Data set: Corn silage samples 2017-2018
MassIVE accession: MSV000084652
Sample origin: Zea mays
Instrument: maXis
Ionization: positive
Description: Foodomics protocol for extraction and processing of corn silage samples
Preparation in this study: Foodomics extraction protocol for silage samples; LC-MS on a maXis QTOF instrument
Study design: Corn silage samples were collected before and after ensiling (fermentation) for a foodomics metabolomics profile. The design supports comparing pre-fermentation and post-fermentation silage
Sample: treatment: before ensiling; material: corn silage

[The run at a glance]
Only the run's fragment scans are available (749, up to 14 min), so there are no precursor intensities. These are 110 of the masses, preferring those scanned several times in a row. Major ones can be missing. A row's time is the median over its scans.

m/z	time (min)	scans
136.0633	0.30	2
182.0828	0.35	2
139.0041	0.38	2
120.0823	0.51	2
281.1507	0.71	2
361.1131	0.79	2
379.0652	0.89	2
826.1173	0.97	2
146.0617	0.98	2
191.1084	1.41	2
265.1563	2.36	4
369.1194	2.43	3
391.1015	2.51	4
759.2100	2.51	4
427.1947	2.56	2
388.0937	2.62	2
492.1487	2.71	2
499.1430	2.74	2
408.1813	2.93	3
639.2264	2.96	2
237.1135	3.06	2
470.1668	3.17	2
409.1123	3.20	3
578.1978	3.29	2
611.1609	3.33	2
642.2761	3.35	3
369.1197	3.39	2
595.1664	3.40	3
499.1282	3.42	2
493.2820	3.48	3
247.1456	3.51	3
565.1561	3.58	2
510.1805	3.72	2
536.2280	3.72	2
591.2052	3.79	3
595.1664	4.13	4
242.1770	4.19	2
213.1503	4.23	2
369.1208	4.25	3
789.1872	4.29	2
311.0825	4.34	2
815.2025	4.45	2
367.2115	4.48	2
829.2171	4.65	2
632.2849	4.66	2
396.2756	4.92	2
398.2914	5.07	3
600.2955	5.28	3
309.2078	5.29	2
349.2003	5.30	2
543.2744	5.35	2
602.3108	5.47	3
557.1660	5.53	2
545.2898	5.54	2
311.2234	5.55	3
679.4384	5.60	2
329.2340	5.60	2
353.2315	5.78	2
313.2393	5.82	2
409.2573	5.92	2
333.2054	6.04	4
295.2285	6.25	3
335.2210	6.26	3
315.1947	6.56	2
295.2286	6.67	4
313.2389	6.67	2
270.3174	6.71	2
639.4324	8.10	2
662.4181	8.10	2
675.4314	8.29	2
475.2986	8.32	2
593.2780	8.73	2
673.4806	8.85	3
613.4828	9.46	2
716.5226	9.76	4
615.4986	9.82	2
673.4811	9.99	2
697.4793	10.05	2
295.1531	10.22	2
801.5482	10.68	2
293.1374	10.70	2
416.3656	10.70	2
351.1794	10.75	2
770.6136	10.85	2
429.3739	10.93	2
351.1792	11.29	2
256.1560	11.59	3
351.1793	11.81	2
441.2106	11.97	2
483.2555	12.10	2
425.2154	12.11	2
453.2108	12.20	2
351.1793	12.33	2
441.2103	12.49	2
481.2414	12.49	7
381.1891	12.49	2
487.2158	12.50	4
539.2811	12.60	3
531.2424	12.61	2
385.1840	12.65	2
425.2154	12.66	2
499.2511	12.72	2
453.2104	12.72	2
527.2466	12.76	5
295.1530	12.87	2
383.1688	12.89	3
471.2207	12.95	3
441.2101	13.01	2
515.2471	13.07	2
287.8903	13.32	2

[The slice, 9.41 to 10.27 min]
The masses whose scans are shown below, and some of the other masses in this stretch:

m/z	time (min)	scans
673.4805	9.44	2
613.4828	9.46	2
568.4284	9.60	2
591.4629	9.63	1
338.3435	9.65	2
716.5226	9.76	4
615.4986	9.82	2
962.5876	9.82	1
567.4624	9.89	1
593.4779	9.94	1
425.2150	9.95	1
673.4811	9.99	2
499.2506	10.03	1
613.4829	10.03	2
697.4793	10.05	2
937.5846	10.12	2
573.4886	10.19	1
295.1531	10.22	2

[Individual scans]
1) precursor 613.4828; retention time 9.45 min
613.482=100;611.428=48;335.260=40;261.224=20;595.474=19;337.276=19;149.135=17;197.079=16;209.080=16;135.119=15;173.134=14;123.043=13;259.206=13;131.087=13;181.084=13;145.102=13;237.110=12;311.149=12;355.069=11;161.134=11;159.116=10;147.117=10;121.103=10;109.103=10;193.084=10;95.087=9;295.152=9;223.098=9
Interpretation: Ion formula probably C39H65O5+.
Peak formulas, by exact mass:
95.087 C7H11+
109.103 C8H13+
121.103 C9H13+
131.087 C10H11+
135.119 C10H15+
145.102 C11H13+
147.117 C11H15+
149.135 C11H17+
161.134 C12H17+
173.134 C13H17+
223.098 C12H15O4+
259.206 C18H27O+
261.224 C18H29O+
335.260 C21H35O3+
337.276 C21H37O3+
595.474 C39H63O4+ (H2O lost)
613.482 C39H65O5+ precursor

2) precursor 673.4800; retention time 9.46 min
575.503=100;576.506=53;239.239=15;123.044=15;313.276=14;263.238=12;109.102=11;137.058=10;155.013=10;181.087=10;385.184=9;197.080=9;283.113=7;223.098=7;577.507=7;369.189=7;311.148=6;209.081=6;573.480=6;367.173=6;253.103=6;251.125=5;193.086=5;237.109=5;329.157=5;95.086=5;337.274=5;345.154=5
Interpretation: Likely the lipid PA 34:2 (C37H69O8P, [M+H]+).
Peak formulas, by exact mass:
95.086 C7H11+
109.102 C8H13+
181.087 C10H13O3+
193.086 C11H13O3+
223.098 C12H15O4+
239.239 C16H31O+
263.238 C18H31O+
313.276 C19H37O3+
337.274 C21H37O3+
575.503 C37H67O4+ (H3PO4 lost)

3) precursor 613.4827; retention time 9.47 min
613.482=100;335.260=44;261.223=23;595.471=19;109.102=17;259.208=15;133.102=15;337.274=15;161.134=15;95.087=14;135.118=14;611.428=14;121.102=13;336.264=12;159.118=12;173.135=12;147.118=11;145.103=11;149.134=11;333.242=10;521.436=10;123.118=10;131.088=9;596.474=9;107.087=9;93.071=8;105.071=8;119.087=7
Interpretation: Ion C39H65O5+, likely [M+H]+ of C39H64O5; structure open. Likely class: Glycerolipids. A better scan would help confirm this.
Peak formulas, by exact mass:
93.071 C7H9+
95.087 C7H11+
105.071 C8H9+
107.087 C8H11+
109.102 C8H13+
119.087 C9H11+
121.102 C9H13+
123.118 C9H15+
131.088 C10H11+
133.102 C10H13+
135.118 C10H15+
145.103 C11H13+
147.118 C11H15+
149.134 C11H17+
159.118 C12H15+
161.134 C12H17+
173.135 C13H17+
259.208 C18H27O+
261.223 C18H29O+
333.242 C21H33O3+
335.260 C21H35O3+
337.274 C21H37O3+
521.436 C36H57O2+ (C3H8O3 lost)
613.482 C39H65O5+ precursor

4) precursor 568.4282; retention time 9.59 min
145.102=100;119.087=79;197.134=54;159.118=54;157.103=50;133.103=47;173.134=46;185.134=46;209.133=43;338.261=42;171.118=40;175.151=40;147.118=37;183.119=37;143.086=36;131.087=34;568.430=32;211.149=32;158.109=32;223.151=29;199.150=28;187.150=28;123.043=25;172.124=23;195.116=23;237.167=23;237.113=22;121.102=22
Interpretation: Low-mass fragments fit 119.087 C9H11+. Ranked ion formulas (unconfirmed): C32H58NO7+ 0.19.

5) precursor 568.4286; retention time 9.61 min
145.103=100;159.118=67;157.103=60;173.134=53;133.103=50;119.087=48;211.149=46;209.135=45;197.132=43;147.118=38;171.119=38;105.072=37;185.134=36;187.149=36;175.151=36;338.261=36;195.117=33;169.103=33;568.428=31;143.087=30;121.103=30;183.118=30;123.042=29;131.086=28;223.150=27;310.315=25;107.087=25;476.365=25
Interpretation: Low-mass fragments fit 157.103 C12H13+, 121.103 C9H13+. Ranked ion formulas (unconfirmed): C32H58NO7+ 0.09.

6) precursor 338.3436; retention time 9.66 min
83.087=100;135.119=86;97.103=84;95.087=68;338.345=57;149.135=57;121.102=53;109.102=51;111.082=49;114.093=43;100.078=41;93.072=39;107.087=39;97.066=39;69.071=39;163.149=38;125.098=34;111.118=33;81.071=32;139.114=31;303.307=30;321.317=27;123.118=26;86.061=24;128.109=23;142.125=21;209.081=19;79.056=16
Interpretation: Ion C22H44NO+, likely [M+H]+ of C22H43NO; structure open. Likely class: Fatty Acyls.
Peak formulas, by exact mass:
69.071 C5H9+
79.056 C6H7+
81.071 C6H9+
83.087 C6H11+
86.061 C4H8NO+
93.072 C7H9+
95.087 C7H11+
97.066 C6H9O+
97.103 C7H13+
100.078 C5H10NO+
107.087 C8H11+
109.102 C8H13+
111.082 C7H11O+
111.118 C8H15+
114.093 C6H12NO+
121.102 C9H13+
123.118 C9H15+
125.098 C8H13O+
128.109 C7H14NO+
135.119 C10H15+
139.114 C9H15O+ (C13H29N lost)
142.125 C8H16NO+ (C14H28 lost)
149.135 C11H17+
163.149 C12H19+
303.307 C22H39+ (H2O + NH3 lost)
321.317 C22H41O+ (NH3 lost)
338.345 C22H44NO+ precursor

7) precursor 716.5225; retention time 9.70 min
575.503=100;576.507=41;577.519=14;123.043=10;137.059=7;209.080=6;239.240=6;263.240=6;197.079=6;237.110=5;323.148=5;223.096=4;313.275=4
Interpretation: Level 3: PE 34:2 | C39H74NO8P | [M+H]+.
Peak formulas, by exact mass:
223.096 C12H15O4+
239.240 C16H31O+
263.240 C18H31O+
313.275 C19H37O3+

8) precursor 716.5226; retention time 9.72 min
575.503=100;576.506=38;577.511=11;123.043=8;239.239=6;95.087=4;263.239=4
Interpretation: Fragments are those of a phosphatidylethanolamine. Mass fits PE 34:2, C39H74NO8P, as [M+H]+.
Peak formulas, by exact mass:
95.087 C7H11+
239.239 C16H31O+
263.239 C18H31O+

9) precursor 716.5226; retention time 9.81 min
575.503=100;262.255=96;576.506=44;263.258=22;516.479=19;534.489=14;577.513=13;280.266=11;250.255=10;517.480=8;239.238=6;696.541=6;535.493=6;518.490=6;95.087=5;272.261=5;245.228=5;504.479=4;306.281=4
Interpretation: phosphatidylethanolamine; PE 34:2; C39H74NO8P; [M+H]+. Only the total of carbons and double bonds is known.
Peak formulas, by exact mass:
95.087 C7H11+
239.238 C16H31O+
245.228 C18H29+
250.255 C17H32N+
262.255 C18H32N+
272.261 C16H34NO2+
280.266 C18H34NO+
306.281 C20H36NO+

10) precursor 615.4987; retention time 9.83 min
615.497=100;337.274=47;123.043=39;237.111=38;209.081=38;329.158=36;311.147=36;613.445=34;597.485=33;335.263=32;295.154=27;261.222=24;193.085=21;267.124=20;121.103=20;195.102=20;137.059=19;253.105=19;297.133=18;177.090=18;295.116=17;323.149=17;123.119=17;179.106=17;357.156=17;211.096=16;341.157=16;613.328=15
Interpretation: Composition C39H67O5+; not identified further. A better scan would help confirm this.

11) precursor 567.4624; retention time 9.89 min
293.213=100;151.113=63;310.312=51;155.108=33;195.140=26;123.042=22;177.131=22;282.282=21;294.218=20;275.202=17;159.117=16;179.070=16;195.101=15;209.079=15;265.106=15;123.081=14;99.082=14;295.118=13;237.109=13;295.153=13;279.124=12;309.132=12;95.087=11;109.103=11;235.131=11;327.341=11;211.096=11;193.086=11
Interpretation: Low-mass fragments fit 109.103 C8H13+, 95.087 C7H11+.

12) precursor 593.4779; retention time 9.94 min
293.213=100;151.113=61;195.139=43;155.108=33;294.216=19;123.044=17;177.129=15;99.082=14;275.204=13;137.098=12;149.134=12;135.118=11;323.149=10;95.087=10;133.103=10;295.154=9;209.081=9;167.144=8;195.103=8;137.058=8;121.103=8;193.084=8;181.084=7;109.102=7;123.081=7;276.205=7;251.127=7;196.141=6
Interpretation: Ion formula probably C36H65O6+.
Peak formulas, by exact mass:
95.087 C7H11+
99.082 C6H11O+
109.102 C8H13+
121.103 C9H13+
123.081 C8H11O+
133.103 C10H13+
135.118 C10H15+
137.098 C9H13O+
149.134 C11H17+
151.113 C10H15O+
155.108 C9H15O2+
167.144 C11H19O+
177.129 C12H17O+
195.103 C11H15O3+
195.139 C12H19O2+
275.204 C18H27O2+
293.213 C18H29O3+

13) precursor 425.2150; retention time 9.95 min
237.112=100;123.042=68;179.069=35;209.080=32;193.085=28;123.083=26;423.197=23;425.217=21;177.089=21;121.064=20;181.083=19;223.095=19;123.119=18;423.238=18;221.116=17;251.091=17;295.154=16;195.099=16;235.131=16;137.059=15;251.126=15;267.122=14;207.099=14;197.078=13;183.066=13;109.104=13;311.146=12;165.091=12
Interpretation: Low-mass fragments fit 123.119 C9H15+, 109.104 C8H13+.

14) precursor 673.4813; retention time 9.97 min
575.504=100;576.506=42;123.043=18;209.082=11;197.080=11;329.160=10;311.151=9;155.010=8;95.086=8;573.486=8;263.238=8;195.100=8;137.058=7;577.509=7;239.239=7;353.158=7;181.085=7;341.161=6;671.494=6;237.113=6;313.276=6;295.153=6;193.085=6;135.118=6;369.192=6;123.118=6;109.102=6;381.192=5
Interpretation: Ion C37H70O8P+, likely [M+H]+ of C37H69O8P; structure open. Likely class: Glycerophospholipids.
Peak formulas, by exact mass:
95.086 C7H11+
109.102 C8H13+
123.118 C9H15+
135.118 C10H15+
155.010 C3H8O5P+
237.113 C13H17O4+
239.239 C16H31O+
263.238 C18H31O+
313.276 C19H37O3+
575.504 C37H67O4+ (H3PO4 lost)

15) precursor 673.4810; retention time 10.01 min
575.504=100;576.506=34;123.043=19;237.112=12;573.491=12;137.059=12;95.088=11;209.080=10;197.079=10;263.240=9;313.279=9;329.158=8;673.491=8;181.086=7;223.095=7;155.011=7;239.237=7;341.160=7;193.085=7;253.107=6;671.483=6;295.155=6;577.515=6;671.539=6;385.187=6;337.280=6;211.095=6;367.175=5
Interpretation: Ion C37H70O8P+, likely [M+H]+ of C37H69O8P; structure open. Likely class: Glycerophospholipids.
Peak formulas, by exact mass:
95.088 C7H11+
155.011 C3H8O5P+
181.086 C10H13O3+
239.237 C16H31O+
263.240 C18H31O+
295.155 C16H23O5+
313.279 C19H37O3+
337.280 C21H37O3+
573.491 C37H65O4+
575.504 C37H67O4+ (H3PO4 lost)
673.491 C37H70O8P+ precursor

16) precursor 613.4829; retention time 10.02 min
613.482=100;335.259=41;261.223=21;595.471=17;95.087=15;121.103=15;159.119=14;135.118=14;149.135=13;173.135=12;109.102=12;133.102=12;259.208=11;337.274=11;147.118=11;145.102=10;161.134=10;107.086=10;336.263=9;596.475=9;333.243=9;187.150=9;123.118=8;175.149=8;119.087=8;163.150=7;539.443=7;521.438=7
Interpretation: Ion C39H65O5+, likely [M+H]+ of C39H64O5; structure open. Likely class: Glycerolipids.
Peak formulas, by exact mass:
95.087 C7H11+
107.086 C8H11+
109.102 C8H13+
119.087 C9H11+
121.103 C9H13+
123.118 C9H15+
133.102 C10H13+
135.118 C10H15+
145.102 C11H13+
147.118 C11H15+
149.135 C11H17+
159.119 C12H15+
161.134 C12H17+
163.150 C12H19+
173.135 C13H17+
175.149 C13H19+
187.150 C14H19+
259.208 C18H27O+
261.223 C18H29O+
333.243 C21H33O3+
335.259 C21H35O3+
337.274 C21H37O3+
521.438 C36H57O2+ (C3H8O3 lost)

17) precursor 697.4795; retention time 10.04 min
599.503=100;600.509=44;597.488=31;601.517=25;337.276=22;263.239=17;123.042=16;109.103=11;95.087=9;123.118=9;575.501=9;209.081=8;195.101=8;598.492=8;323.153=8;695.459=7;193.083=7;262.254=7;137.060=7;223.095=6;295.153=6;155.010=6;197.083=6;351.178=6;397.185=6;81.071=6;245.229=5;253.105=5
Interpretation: Likely the lipid PA 36:4 (C39H69O8P, [M+H]+).
Peak formulas, by exact mass:
81.071 C6H9+
95.087 C7H11+
109.103 C8H13+
123.118 C9H15+
137.060 C8H9O2+
155.010 C3H8O5P+
197.083 C10H13O4+
245.229 C18H29+
253.105 C20H13+
263.239 C18H31O+
295.153 C23H19+
337.276 C21H37O3+
397.185 C20H30O6P+
597.488 C39H65O4+
599.503 C39H67O4+ (H3PO4 lost)

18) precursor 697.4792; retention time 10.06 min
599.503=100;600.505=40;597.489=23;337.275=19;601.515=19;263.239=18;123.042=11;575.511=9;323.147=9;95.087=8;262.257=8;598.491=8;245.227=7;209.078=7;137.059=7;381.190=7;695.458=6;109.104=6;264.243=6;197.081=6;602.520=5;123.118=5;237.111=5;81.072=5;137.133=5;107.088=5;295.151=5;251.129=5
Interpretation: Ion C39H70O8P+, likely [M+H]+ of C39H69O8P; structure open.
Peak formulas, by exact mass:
81.072 C6H9+
95.087 C7H11+
107.088 C8H11+
109.104 C8H13+
123.118 C9H15+
137.133 C10H17+
197.081 C10H13O4+
245.227 C18H29+
251.129 C14H19O4+
263.239 C18H31O+
337.275 C21H37O3+
575.511 C37H67O4+ (C2H3O4P lost)
597.489 C39H65O4+
599.503 C39H67O4+ (H3PO4 lost)

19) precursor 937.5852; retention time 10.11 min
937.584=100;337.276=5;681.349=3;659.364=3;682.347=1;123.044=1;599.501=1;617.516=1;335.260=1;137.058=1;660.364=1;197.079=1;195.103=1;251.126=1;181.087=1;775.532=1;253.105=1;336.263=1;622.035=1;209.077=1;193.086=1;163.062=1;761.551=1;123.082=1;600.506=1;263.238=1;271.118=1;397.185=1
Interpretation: Tentatively the lipid PI 42:7 (C51H85O13P, [M+H]+).
Peak formulas, by exact mass:
123.082 C8H11O+
163.062 C6H11O5+
181.087 C10H13O3+
193.086 C11H13O3+
195.103 C11H15O3+
253.105 C20H13+
263.238 C18H31O+
335.260 C21H35O3+
337.276 C21H37O3+
775.532 C45H76O8P+ (C6H10O5 lost)
937.584 C51H86O13P+ precursor

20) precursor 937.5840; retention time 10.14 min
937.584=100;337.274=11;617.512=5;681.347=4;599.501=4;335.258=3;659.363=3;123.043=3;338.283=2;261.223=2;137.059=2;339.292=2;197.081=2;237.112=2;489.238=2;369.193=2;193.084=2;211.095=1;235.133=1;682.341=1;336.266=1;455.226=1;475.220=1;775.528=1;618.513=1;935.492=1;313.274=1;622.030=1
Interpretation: Ion formula probably C51H86O13P+.
Peak formulas, by exact mass:
235.133 C14H19O3+
237.112 C13H17O4+
261.223 C18H29O+
313.274 C19H37O3+
335.258 C21H35O3+
337.274 C21H37O3+
339.292 C21H39O3+
659.363 C33H56O11P+
681.347 C35H54O11P+
937.584 C51H86O13P+ precursor

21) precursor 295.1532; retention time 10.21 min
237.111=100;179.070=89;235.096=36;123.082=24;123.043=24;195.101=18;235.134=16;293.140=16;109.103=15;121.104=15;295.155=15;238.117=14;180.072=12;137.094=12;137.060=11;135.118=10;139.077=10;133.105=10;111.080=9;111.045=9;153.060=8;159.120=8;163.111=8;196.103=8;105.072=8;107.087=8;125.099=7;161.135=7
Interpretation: Ion formula probably C16H23O5+. The call may need more than this one scan.

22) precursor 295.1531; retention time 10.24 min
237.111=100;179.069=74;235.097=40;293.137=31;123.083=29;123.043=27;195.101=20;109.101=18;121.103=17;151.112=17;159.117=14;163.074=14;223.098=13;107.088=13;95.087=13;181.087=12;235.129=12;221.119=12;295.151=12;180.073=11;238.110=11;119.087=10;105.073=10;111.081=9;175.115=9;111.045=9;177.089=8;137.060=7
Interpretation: Low-mass fragments fit 107.088 C8H11+, 95.087 C7H11+.

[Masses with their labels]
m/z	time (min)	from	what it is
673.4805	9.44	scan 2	likely PA 34:2, C37H69O8P [M+H]+
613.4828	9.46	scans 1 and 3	probably C39H64O5 [M+H]+
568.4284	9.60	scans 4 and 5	unknown
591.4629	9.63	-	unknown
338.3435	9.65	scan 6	probably C22H43NO [M+H]+
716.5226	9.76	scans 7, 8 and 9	PE 34:2, C39H74NO8P [M+H]+
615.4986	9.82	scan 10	probably C39H67O5+
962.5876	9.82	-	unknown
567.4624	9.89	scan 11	unknown
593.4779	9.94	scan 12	tentatively C36H65O6+
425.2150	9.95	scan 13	unknown
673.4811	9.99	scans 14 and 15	probably C37H69O8P [M+H]+
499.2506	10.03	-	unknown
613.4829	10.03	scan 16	probably C39H64O5 [M+H]+
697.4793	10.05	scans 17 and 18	likely PA 36:4, C39H69O8P [M+H]+
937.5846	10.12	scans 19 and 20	tentatively PI 42:7, C51H85O13P [M+H]+
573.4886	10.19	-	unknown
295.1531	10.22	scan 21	tentatively C16H23O5+